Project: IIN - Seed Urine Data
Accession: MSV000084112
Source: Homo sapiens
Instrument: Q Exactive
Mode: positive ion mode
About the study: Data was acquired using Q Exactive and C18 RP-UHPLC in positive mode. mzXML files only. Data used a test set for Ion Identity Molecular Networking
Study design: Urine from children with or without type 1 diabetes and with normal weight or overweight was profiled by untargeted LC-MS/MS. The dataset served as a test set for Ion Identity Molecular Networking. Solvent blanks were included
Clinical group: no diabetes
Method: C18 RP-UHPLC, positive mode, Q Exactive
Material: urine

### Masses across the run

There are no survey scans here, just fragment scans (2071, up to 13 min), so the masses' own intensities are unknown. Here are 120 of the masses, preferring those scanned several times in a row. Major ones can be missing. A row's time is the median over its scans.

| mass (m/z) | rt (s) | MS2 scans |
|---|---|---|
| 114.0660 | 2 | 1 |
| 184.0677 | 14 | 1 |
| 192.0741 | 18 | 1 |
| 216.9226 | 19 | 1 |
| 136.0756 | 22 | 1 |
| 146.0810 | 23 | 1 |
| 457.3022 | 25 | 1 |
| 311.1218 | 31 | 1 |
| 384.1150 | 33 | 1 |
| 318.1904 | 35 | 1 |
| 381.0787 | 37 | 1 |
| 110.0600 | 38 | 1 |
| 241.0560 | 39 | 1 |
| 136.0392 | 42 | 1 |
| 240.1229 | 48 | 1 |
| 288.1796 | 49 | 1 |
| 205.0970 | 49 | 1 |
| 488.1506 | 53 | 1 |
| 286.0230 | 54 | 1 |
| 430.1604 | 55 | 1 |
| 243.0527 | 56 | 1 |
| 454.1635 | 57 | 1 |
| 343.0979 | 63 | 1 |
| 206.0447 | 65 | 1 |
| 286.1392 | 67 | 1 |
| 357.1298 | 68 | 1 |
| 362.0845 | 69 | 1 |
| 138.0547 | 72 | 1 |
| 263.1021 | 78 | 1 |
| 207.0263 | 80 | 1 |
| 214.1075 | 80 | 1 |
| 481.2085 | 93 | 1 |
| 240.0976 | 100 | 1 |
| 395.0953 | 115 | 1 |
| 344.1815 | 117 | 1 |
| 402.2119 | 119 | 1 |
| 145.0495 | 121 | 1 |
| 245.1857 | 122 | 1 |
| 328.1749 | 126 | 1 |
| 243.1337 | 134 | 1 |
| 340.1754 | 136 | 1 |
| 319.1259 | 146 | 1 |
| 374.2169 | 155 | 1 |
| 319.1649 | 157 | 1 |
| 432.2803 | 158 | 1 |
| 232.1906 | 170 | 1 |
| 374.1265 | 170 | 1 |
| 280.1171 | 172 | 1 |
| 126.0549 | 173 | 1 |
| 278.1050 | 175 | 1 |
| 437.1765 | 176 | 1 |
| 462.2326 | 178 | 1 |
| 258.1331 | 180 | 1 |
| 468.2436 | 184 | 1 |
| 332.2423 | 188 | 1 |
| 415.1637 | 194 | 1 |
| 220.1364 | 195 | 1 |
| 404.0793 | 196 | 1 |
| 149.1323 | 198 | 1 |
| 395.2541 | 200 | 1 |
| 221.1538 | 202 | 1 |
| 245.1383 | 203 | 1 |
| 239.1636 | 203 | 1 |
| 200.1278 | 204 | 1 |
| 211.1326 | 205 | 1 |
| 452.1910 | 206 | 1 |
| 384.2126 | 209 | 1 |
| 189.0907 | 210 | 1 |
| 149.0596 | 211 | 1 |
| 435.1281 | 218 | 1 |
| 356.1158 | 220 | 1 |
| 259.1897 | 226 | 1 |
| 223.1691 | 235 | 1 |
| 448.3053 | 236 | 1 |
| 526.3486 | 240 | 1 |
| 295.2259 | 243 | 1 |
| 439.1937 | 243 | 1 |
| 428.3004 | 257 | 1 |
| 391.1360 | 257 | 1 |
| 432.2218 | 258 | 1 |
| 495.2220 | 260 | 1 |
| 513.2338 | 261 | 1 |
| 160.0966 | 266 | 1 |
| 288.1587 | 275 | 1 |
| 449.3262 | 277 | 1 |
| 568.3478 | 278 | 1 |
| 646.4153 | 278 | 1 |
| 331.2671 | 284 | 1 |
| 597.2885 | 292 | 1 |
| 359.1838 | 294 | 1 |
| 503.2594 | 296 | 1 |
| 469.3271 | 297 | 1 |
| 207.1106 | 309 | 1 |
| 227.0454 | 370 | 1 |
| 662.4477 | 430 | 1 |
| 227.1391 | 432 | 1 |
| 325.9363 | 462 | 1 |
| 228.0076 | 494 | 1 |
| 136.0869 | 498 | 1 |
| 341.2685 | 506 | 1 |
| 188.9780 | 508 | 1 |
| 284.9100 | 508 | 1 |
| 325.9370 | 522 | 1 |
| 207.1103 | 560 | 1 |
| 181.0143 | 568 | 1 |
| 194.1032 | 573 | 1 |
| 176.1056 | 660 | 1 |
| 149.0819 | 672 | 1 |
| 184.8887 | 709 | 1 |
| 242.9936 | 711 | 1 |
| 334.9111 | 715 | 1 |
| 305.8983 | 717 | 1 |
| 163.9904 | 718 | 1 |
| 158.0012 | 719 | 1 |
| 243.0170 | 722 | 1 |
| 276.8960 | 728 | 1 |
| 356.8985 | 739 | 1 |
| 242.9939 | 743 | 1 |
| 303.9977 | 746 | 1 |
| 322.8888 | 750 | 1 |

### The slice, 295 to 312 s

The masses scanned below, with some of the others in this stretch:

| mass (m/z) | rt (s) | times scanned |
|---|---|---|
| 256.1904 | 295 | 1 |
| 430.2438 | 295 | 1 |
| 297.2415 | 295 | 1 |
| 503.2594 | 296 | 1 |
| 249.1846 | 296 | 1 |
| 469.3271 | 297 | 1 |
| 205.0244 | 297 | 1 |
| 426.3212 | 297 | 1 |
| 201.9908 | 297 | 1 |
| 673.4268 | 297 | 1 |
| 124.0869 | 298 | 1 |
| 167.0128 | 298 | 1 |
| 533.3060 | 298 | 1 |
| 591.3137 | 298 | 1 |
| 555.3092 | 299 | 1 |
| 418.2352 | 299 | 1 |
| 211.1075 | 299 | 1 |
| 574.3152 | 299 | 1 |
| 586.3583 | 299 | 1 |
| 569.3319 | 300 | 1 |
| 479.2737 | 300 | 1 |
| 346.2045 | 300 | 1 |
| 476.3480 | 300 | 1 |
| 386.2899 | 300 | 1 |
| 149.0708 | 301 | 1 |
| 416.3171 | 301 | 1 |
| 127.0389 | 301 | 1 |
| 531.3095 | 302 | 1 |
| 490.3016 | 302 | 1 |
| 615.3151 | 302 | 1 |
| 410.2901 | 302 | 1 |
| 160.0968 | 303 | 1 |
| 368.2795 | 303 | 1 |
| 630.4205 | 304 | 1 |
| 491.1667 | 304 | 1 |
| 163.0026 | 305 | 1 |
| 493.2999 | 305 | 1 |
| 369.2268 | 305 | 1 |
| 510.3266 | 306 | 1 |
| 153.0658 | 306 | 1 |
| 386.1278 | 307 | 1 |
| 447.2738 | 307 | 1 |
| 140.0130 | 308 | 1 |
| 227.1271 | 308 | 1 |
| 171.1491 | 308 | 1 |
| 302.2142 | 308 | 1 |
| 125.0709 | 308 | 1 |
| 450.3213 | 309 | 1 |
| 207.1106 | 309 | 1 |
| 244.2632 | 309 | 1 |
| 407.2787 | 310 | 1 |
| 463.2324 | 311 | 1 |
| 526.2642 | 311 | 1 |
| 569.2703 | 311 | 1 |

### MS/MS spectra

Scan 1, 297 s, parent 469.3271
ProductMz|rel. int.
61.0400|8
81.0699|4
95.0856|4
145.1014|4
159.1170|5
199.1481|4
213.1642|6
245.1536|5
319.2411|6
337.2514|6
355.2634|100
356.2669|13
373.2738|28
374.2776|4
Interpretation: C25H45N2O6+; most likely C25H41NO6 as [M+NH4]+. No structure assigned. (p = 0.85).
Candidates for C25H41NO6 [M+NH4]+, with the chance of each: CC(CCC(=O)O)C1CCC2C3C(O)CC4CC(OC(N)=O)CCC4(C)C3CC(O)C12C (in silico) 22%; not listed 78%
Peak assignments: m/z 159.1170 C12H15+; m/z 213.1642 C16H21+; m/z 245.1536 C16H21O2+; m/z 319.2411 C24H31+; m/z 337.2514 C24H33O+; m/z 355.2634 C24H35O2+; m/z 373.2738 C24H37O3+

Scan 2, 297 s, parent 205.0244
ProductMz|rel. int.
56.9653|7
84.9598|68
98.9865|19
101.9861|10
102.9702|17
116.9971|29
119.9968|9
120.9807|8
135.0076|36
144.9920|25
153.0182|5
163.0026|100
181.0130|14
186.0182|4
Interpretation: Probably not a sample metabolite as such: calcium adduct ion, CaC3H9N4O4+. (p = 0.82)

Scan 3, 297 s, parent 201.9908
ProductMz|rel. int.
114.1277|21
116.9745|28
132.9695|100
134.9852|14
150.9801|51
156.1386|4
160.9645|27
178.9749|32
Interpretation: Reads as inorganic or metal-containing ion. (p = 0.80)

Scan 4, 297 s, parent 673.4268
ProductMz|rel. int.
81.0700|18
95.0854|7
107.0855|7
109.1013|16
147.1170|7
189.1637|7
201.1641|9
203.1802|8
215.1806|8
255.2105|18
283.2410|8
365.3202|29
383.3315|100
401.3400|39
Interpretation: By mass alone: 147.1170 C11H15+, 109.1013 C8H13+, 107.0855 C8H11+, 95.0854 C7H11+, 81.0700 C6H9+. Ranked ion formulas (unconfirmed): C37H62NaO9+, score 0.18.

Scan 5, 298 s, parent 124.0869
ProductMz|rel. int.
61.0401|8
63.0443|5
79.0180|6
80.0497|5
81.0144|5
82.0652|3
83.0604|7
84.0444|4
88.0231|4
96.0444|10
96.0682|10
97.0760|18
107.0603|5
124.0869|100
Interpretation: Composition C6H10N3+; not identified further.

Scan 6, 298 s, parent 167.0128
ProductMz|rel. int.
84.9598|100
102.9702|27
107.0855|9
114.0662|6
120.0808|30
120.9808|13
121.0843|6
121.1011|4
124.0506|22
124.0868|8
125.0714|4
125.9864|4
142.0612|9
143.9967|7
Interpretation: Reads as inorganic or metal-containing ion. This scan alone may not settle the call. (p = 0.78)

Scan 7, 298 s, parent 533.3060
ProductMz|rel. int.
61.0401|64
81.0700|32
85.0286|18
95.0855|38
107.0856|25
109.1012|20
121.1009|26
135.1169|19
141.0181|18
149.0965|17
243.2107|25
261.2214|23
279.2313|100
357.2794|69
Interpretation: By mass alone: 149.0965 C10H13O+, 135.1169 C10H15+, 121.1009 C9H13+, 109.1012 C8H13+, 107.0856 C8H11+, 95.0855 C7H11+, 85.0286 C4H5O2+, 81.0700 C6H9+. Ranked ion formulas (unconfirmed): C25H45N2O10+, score 0.49.

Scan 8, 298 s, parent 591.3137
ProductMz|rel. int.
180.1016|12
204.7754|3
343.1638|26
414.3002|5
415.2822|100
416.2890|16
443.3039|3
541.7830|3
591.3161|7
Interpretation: C30H48NaO10+; most likely C30H48O10 as [M+Na]+. No structure assigned. (p = 0.96). Class: Steroids and steroid derivatives.
Candidates for C30H48O10 [M+Na]+, with the chance of each: chenodeoxycholoyl-24-O-(beta-glucuronate), CC(CCC(=O)OC1OC(C(=O)O)C(O)C(O)C1O)C1CCC2C3C(O)CC4CC(O)CCC4(C)C3CCC12C 13%; deoxycholoyl-24-O-(beta-glucuronate), CC(CCC(=O)OC1OC(C(=O)O)C(O)C(O)C1O)C1CCC2C3CCC4CC(O)CCC4(C)C3CC(O)C12C 13%; hyodeoxycholate 6-O-(beta-glucuronate), CC(CCC(=O)O)C1CCC2C3CC(OC4OC(C(=O)O)C(O)C(O)C4O)C4CC(O)CCC4(C)C3CCC12C 4%; deoxycholic acid 3-glucuronide, CC(CCC(=O)O)C1CCC2C3CCC4CC(OC5OC(C(=O)O)C(O)C(O)C5O)CCC4(C)C3CC(O)C12C 3%; not listed 67%
Peak assignments: m/z 415.2822 C24H40NaO4+; m/z 416.2890 C24H41NaO4+•; m/z 591.3161 precursor

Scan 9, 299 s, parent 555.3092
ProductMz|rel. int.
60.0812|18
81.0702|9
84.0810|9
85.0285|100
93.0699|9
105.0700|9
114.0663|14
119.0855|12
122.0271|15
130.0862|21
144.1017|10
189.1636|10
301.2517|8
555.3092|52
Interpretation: By mass alone: 144.1017 C7H14NO2+, 130.0862 C6H12NO2+, 119.0855 C9H11+, 114.0663 C4H8N3O+, 105.0700 C8H9+, 93.0699 C7H9+, 85.0285 C4H5O2+, 84.0810 C5H10N+, 81.0702 C6H9+, 60.0812 C3H10N+. Ranked ion formulas (unconfirmed): C28H47N2O7S+, score 0.38.

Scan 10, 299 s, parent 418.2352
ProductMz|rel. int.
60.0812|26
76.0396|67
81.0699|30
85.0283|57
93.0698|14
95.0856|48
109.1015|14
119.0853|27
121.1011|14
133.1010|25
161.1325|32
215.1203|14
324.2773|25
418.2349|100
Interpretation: Ion formula probably C22H32N3O5+. This spectrum alone may not be enough to confirm it. (p = 0.56).
Peak assignments: m/z 60.0812 C3H10N+; m/z 76.0396 C2H6NO2+; m/z 81.0699 C6H9+; m/z 85.0283 C4H5O2+; m/z 93.0698 C7H9+; m/z 95.0856 C7H11+; m/z 109.1015 C8H13+; m/z 119.0853 C9H11+; m/z 121.1011 C9H13+; m/z 133.1010 C10H13+; m/z 161.1325 C12H17+; m/z 418.2349 precursor

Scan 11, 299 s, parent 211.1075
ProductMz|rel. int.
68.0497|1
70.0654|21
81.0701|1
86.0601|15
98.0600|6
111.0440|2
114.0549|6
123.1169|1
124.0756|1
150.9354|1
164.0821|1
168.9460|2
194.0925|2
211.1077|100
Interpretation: Tentatively Cyclic-Pro-hyp, O=C1C2CC(O)CN2C(=O)C2CCCN12 or a related isomer (C10H14N2O3, [M+H]+). (p = 0.61). Class: Carboxylic acids and derivatives.
Peak assignments: m/z 68.0497 C4H6N+; m/z 70.0654 C4H8N+; m/z 86.0601 C4H8NO+; m/z 98.0600 C5H8NO+; m/z 111.0440 C6H7O2+; m/z 114.0549 C5H8NO2+; m/z 211.1077 precursor

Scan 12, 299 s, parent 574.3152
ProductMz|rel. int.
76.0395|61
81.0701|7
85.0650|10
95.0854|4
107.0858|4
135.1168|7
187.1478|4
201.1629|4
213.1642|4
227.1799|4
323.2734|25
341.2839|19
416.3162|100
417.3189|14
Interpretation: Ranked ion formulas (unconfirmed): C35H44NO6+, score 0.61; C27H48N3O8S+, score 0.38. If C35H44NO6+: assigned product ions: 341.2839 C24H37O+, 323.2734 C24H35+, 213.1642 C16H21+, 187.1478 C14H19+, 135.1168 C10H15+, 95.0854 C7H11+, 85.0650 C5H9O+, 81.0701 C6H9+, 76.0395 C2H6NO2+.

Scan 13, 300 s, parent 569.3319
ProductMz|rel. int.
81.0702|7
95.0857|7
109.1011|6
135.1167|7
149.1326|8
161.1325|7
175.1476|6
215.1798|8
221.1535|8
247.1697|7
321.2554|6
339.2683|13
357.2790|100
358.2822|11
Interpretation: Appears at about the same time as scan 8, and together they fit one molecule, C30H48O10, as [M+Na]+ there and [M+H]+ here. Likely CC(CCC(=O)O)C1CCC2C3C(O)CC4CC(OC5OC(C(=O)O)C(O)C(O)C5O)CCC4(C)C3CCC12C or a close isomer (C30H48O10, [M+H]+). (p = 0.86). Class: Steroids and steroid derivatives.
Peak assignments: m/z 81.0702 C6H9+; m/z 95.0857 C7H11+; m/z 109.1011 C8H13+; m/z 135.1167 C10H15+; m/z 149.1326 C11H17+; m/z 161.1325 C12H17+; m/z 175.1476 C13H19+; m/z 215.1798 C16H23+; m/z 221.1535 C14H21O2+; m/z 247.1697 C16H23O2+; m/z 339.2683 C24H35O+; m/z 357.2790 C24H37O2+

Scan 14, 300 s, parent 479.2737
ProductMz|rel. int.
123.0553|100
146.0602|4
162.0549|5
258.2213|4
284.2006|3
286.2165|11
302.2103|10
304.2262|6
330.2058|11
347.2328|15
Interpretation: Ion formula probably C25H39N2O7+. (p = 0.59).
Peak assignments: m/z 123.0553 C6H7N2O+; m/z 146.0602 C9H8NO+; m/z 162.0549 C9H8NO2+; m/z 258.2213 C18H28N+; m/z 286.2165 C19H28NO+; m/z 302.2103 C19H28NO2+; m/z 304.2262 C19H30NO2+; m/z 330.2058 C20H28NO3+; m/z 347.2328 C20H31N2O3+

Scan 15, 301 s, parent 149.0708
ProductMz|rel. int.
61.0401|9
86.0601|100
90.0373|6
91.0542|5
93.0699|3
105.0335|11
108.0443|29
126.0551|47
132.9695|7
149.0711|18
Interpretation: Ion formula probably C8H9N2O+.

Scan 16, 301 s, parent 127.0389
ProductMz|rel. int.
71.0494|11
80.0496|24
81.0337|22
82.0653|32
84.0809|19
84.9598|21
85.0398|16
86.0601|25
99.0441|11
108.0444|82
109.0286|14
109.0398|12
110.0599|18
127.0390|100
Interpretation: Precursor loses H2O to 109.0286, CO to 99.0441, CH2O2 to 81.0337. By mass alone: 109.0286 C6H5O2+, 99.0441 C5H7O2+, 85.0398 C3H5N2O+, 81.0337 C5H5O+, 71.0494 C4H7O+.

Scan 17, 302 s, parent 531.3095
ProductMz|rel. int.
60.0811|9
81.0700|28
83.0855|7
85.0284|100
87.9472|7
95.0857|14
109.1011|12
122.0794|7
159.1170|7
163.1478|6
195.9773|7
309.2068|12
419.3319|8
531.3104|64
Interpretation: By mass alone: 163.1478 C12H19+, 159.1170 C12H15+, 109.1011 C8H13+, 95.0857 C7H11+, 85.0284 C4H5O2+, 83.0855 C6H11+, 81.0700 C6H9+, 60.0811 C3H10N+.

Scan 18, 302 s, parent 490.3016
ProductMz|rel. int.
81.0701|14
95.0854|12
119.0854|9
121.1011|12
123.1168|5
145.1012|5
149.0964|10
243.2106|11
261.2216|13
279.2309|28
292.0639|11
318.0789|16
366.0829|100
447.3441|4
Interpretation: Ion formula probably C24H44NO9+. This scan alone may not settle the call. Some main peaks are unassigned, so the spectrum may be mixed.

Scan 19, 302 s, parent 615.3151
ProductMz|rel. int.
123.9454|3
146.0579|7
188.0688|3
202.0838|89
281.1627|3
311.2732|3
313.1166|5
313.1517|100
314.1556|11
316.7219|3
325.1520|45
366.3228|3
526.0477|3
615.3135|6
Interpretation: [M+Na]+ of C33H44N4O6, probably Urobilinogen, CCC1=C(C)C(Cc2[nH]c(Cc3[nH]c(CC4NC(=O)C(C)=C4CC)c(C)c3CCC(=O)O)c(CCC(=O)O)c2C)NC1=O. (p = 0.73).
Candidates for C33H44N4O6 [M+Na]+, with the chance of each: Urobilinogen, CCC1=C(C)C(Cc2[nH]c(Cc3[nH]c(CC4NC(=O)C(C)=C4CC)c(C)c3CCC(=O)O)c(CCC(=O)O)c2C)NC1=O 73%; CCC1=C(C)C(Cc2[nH]c(Cc3[nH]c(CC4NC(=O)C(CC)=C4C)c(C)c3CCC(=O)O)c(CCC(=O)O)c2C)NC1=O 8%; not listed 19%
Peak assignments: m/z 146.0579 C7H9NNaO+; m/z 202.0838 C10H13NNaO2+; m/z 313.1166 C15H18N2NaO4+; m/z 615.3135 precursor

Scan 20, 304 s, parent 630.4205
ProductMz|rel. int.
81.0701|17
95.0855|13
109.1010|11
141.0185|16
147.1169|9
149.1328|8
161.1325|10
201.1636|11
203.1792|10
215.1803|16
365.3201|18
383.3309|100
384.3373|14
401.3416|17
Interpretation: C33H60NO10+; most likely C33H56O10 as [M+NH4]+. No structure assigned. (p = 0.97). Class: Steroids and steroid derivatives.
Peak assignments: m/z 81.0701 C6H9+; m/z 95.0855 C7H11+; m/z 109.1010 C8H13+; m/z 141.0185 C6H5O4+; m/z 147.1169 C11H15+; m/z 149.1328 C11H17+; m/z 161.1325 C12H17+; m/z 201.1636 C15H21+; m/z 203.1792 C15H23+; m/z 215.1803 C16H23+; m/z 384.3373 C27H44O+•; m/z 401.3416 C27H45O2+

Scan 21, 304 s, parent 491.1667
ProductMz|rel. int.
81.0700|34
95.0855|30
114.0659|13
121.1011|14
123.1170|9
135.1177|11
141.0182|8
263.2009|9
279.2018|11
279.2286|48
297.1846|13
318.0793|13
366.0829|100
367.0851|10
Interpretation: Ranked ion formulas (unconfirmed): C19H28N6NaO6S+, score 0.52. The first would be C19H28N6O6S as [M+Na]+. If C19H28N6NaO6S+: peaks explained: 366.0829 C12H17N5NaO5S+, 297.1846 C13H25N6S+, 141.0182 C6H5O4+, 135.1177 C10H15+, 123.1170 C9H15+, 121.1011 C9H13+, 114.0659 C4H8N3O+, 95.0855 C7H11+, 81.0700 C6H9+.

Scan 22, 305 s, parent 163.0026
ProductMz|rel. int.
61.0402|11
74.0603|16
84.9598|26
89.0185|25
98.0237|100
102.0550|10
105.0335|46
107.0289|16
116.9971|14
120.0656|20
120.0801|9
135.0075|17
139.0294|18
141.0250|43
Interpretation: Precursor loses CO to 135.0075, CH2O2 to 116.9971. By mass alone: 98.0237 C4H4NO2+.

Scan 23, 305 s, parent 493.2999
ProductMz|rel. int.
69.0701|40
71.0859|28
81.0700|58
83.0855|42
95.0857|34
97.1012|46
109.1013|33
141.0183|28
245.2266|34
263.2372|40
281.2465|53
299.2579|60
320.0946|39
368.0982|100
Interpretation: C24H45O10+; most likely C24H44O10 as [M+H]+. No structure assigned. (p = 0.78).
Peak assignments: m/z 69.0701 C5H9+; m/z 71.0859 C5H11+; m/z 81.0700 C6H9+; m/z 83.0855 C6H11+; m/z 95.0857 C7H11+; m/z 97.1012 C7H13+; m/z 109.1013 C8H13+; m/z 141.0183 C6H5O4+; m/z 245.2266 C18H29+; m/z 263.2372 C18H31O+; m/z 281.2465 C18H33O2+; m/z 299.2579 C18H35O3+

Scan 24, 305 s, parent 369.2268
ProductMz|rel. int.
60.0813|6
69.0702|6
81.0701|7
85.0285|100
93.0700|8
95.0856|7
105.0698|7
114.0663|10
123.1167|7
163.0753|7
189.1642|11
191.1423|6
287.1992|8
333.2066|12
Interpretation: Ion formula probably C20H33O6+. (p = 0.56).
Peak assignments: m/z 69.0702 C5H9+; m/z 81.0701 C6H9+; m/z 85.0285 C4H5O2+; m/z 93.0700 C7H9+; m/z 95.0856 C7H11+; m/z 105.0698 C8H9+; m/z 123.1167 C9H15+; m/z 163.0753 C10H11O2+; m/z 189.1642 C14H21+; m/z 191.1423 C13H19O+; m/z 287.1992 C19H27O2+; m/z 333.2066 C20H29O4+

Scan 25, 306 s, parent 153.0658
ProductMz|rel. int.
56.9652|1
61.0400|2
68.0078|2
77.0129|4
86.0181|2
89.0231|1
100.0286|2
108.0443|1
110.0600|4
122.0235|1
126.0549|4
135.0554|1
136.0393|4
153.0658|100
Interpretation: [M+H]+ of C7H8N2O2, probably N1-Methyl-2-pyridone-5-carboxamide, Cn1cc(C(N)=O)ccc1=O. (p = 0.86).
Candidates for C7H8N2O2 [M+H]+, with the chance of each: N1-Methyl-2-pyridone-5-carboxamide, Cn1cc(C(N)=O)ccc1=O 86%; not listed 14%
Peak assignments: m/z 77.0129 C4HN2+; m/z 108.0443 C6H6NO+; m/z 110.0600 C6H8NO+; m/z 122.0235 C6H4NO2+; m/z 126.0549 C6H8NO2+; m/z 135.0554 C7H7N2O+; m/z 136.0393 C7H6NO2+; m/z 153.0658 precursor

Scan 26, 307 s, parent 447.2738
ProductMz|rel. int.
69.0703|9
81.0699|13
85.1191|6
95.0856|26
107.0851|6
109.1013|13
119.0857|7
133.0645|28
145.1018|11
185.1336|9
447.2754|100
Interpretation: Ion formula probably C26H39O6+. (p = 0.86).
Candidates for C26H38O6 [M+H]+, with the chance of each: Tyromycin A, CC1=C(CCCCCCCCCCCCCCCCC2=C(C)C(=O)OC2=O)C(=O)OC1=O 12%; COC(=O)C1CC2CC3(CCC2(C)C2=CCC4(C)C(CCC45CCC(O)O5)C21)OCCO3 4%; not listed 84%
Peak assignments: m/z 69.0703 C5H9+; m/z 81.0699 C6H9+; m/z 95.0856 C7H11+; m/z 107.0851 C8H11+; m/z 109.1013 C8H13+; m/z 119.0857 C9H11+; m/z 133.0645 C9H9O+; m/z 145.1018 C11H13+; m/z 447.2754 precursor

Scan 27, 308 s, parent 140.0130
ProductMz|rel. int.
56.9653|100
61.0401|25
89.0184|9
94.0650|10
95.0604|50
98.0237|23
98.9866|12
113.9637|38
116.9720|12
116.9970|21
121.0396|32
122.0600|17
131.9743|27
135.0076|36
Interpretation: No annotation.

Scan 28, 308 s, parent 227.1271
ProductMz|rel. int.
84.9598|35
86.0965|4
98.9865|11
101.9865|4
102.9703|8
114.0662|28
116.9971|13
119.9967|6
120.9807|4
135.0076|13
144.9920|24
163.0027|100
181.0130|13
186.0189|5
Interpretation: Ion formula probably C12H19O4+. This spectrum alone may not be enough to confirm it. Some main peaks are unassigned, so the spectrum may be mixed.

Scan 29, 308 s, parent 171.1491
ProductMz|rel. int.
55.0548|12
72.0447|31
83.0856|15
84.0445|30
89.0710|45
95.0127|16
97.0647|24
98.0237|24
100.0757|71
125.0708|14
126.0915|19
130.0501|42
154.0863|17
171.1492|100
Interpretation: Tentatively 3-Cyclohexyl-1,1-dimethylurea, CN(C)C(=O)NC1CCCCC1 or a related isomer (C9H18N2O, [M+H]+). (p = 0.52).
Candidates for C9H18N2O [M+H]+, with the chance of each: 3-Cyclohexyl-1,1-dimethylurea, CN(C)C(=O)NC1CCCCC1 41%; not listed 59%
Peak assignments: m/z 55.0548 C4H7+; m/z 72.0447 C3H6NO+; m/z 83.0856 C6H11+; m/z 84.0445 C4H6NO+; m/z 89.0710 C3H9N2O+; m/z 97.0647 C6H9O+; m/z 100.0757 C5H10NO+; m/z 126.0915 C7H12NO+; m/z 171.1492 precursor

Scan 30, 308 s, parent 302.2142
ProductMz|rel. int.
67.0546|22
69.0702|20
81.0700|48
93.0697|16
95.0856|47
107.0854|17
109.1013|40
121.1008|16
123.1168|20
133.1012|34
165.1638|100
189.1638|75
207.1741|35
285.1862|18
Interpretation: Ion formula probably C16H32NO2S+. (p = 0.81).
Peak assignments: m/z 67.0546 C5H7+; m/z 69.0702 C5H9+; m/z 81.0700 C6H9+; m/z 93.0697 C7H9+; m/z 95.0856 C7H11+; m/z 107.0854 C8H11+; m/z 109.1013 C8H13+; m/z 121.1008 C9H13+; m/z 123.1168 C9H15+; m/z 133.1012 C10H13+; m/z 165.1638 C12H21+; m/z 189.1638 C14H21+; m/z 207.1741 C14H23O+

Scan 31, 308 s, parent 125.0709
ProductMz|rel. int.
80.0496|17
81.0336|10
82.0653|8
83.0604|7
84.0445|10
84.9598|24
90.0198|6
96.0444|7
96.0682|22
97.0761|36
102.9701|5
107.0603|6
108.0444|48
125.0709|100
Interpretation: C6H9N2O+; most likely C6H8N2O as [M+H]+. No structure assigned. (p = 0.81).
Peak assignments: m/z 80.0496 C5H6N+; m/z 81.0336 C5H5O+; m/z 82.0653 C5H8N+; m/z 83.0604 C4H7N2+; m/z 84.0445 C4H6NO+; m/z 96.0444 C5H6NO+; m/z 97.0761 C5H9N2+; m/z 107.0603 C6H7N2+; m/z 108.0444 C6H6NO+; m/z 125.0709 precursor

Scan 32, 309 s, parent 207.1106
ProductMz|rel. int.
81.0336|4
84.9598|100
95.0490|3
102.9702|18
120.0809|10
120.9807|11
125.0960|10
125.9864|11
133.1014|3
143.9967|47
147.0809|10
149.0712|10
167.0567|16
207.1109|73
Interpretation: Ion formula probably C9H16N2NaO2+. This ion alone may not settle the call. Some main peaks are unassigned, so the spectrum may be mixed.

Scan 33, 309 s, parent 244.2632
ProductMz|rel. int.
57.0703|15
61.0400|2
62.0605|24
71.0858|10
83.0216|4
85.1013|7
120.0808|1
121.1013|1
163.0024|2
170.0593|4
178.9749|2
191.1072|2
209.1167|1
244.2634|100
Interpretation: C15H34NO+; most likely C15H33NO as [M+H]+. No structure assigned. (p = 0.94).
Candidates for C15H33NO [M+H]+, with the chance of each: 2-(tridecan-2-ylamino)ethanol, CCCCCCCCCCCC(C)NCCO 15%; not listed 85%
Peak assignments: m/z 57.0703 C4H9+; m/z 62.0605 C2H8NO+; m/z 71.0858 C5H11+; m/z 85.1013 C6H13+; m/z 244.2634 precursor

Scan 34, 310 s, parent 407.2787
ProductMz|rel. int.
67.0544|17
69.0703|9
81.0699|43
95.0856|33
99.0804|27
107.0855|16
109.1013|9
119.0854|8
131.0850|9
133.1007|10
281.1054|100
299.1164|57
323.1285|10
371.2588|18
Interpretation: Ion formula probably C24H39O5+. (p = 0.65).
Peak assignments: m/z 67.0544 C5H7+; m/z 69.0703 C5H9+; m/z 81.0699 C6H9+; m/z 95.0856 C7H11+; m/z 99.0804 C6H11O+; m/z 107.0855 C8H11+; m/z 109.1013 C8H13+; m/z 119.0854 C9H11+; m/z 131.0850 C10H11+; m/z 133.1007 C10H13+; m/z 371.2588 C24H35O3+

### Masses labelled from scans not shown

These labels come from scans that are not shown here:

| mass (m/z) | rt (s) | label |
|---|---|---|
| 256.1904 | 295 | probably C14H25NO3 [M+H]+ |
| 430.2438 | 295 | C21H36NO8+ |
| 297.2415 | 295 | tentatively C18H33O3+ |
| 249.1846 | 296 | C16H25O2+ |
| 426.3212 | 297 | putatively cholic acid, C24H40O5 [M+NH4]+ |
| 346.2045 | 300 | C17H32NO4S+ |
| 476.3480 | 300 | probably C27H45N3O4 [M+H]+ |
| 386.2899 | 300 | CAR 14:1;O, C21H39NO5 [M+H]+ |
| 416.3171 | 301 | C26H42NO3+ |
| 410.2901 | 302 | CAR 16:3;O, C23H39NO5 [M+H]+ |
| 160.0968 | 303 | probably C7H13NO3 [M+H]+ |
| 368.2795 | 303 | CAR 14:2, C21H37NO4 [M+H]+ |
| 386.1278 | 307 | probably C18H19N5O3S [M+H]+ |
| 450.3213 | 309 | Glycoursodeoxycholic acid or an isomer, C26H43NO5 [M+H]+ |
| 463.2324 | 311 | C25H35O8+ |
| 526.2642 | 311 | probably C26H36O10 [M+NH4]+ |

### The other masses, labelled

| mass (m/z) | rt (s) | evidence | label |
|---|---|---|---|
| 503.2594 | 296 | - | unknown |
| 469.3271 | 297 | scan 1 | probably C25H41NO6 [M+NH4]+ |
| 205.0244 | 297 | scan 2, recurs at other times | probably a calcium adduct ion (perhaps background, or a peak's tail) |
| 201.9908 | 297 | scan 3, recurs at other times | probably an inorganic or metal-containing ion (perhaps background, or a peak's tail) |
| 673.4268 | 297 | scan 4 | unknown |
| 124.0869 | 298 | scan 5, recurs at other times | probably C6H10N3+ (perhaps background, or a peak's tail) |
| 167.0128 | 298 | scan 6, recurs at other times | probably an inorganic or metal-containing ion (perhaps background, or a peak's tail) |
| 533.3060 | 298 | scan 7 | unknown |
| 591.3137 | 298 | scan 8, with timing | probably [M+Na]+ of the molecule that gives 569.3319 (C30H48O10) |
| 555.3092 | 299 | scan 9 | unknown |
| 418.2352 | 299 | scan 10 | tentatively C22H32N3O5+ |
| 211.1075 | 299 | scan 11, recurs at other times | tentatively Cyclic-Pro-hyp or an isomer, C10H14N2O3 [M+H]+ (perhaps background, or a peak's tail) |
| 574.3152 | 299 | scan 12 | unknown |
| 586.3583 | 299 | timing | probably [M+NH4]+ of the molecule that gives 569.3319 (C30H48O10) |
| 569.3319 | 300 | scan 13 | likely CC(CCC(=O)O)C1CCC2C3C(O)CC4CC(OC5OC(C(=O)O)C(O)C(O)C5O)CCC4(C)C3CCC12C or an isomer, C30H48O10 [M+H]+ |
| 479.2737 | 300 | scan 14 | tentatively C25H39N2O7+ |
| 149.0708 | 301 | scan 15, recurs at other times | tentatively C8H9N2O+ (perhaps background, or a peak's tail) |
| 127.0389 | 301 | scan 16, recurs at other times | unknown (perhaps background, or a peak's tail) |
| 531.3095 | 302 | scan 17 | unknown |
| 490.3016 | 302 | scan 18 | tentatively C24H44NO9+ (the spectrum may be mixed) |
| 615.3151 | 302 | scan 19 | likely Urobilinogen, C33H44N4O6 [M+Na]+ |
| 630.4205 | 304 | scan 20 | probably C33H56O10 [M+NH4]+ |
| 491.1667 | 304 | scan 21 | unknown |
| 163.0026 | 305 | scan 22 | unknown |
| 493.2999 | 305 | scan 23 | probably C24H44O10 [M+H]+ |
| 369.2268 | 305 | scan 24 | tentatively C20H33O6+ |
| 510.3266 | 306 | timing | probably [M+NH4]+ of the molecule that gives 493.2999 (C24H44O10) |
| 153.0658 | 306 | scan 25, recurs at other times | likely N1-Methyl-2-pyridone-5-carboxamide, C7H8N2O2 [M+H]+ (perhaps background, or a peak's tail) |
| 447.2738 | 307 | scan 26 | tentatively C26H39O6+ |
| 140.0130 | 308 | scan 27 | unknown |
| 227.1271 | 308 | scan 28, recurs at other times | tentatively C12H19O4+ (the spectrum may be mixed) (perhaps background, or a peak's tail) |
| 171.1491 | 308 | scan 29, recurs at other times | tentatively 3-Cyclohexyl-1,1-dimethylurea or an isomer, C9H18N2O [M+H]+ (perhaps background, or a peak's tail) |
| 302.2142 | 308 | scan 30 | tentatively C16H32NO2S+ |
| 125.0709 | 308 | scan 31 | probably C6H8N2O [M+H]+ |
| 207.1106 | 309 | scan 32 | tentatively C9H16N2NaO2+ (the spectrum may be mixed) |
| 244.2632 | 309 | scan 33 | probably C15H33NO [M+H]+ |
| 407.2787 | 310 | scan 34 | tentatively C24H39O5+ |
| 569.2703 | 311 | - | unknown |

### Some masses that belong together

- At 300 s, 3 masses probably come from one molecule, likely CC(CCC(=O)O)C1CCC2C3C(O)CC4CC(OC5OC(C(=O)O)C(O)C(O)C5O)CCC4(C)C3CCC12C or an isomer (C30H48O10): 569.3319 [M+H]+, 591.3137 [M+Na]+ and 586.3583 [M+NH4]+.
- At 305 s, 2 masses probably come from one molecule, C24H44O10: 493.2999 [M+H]+ and 510.3266 [M+NH4]+.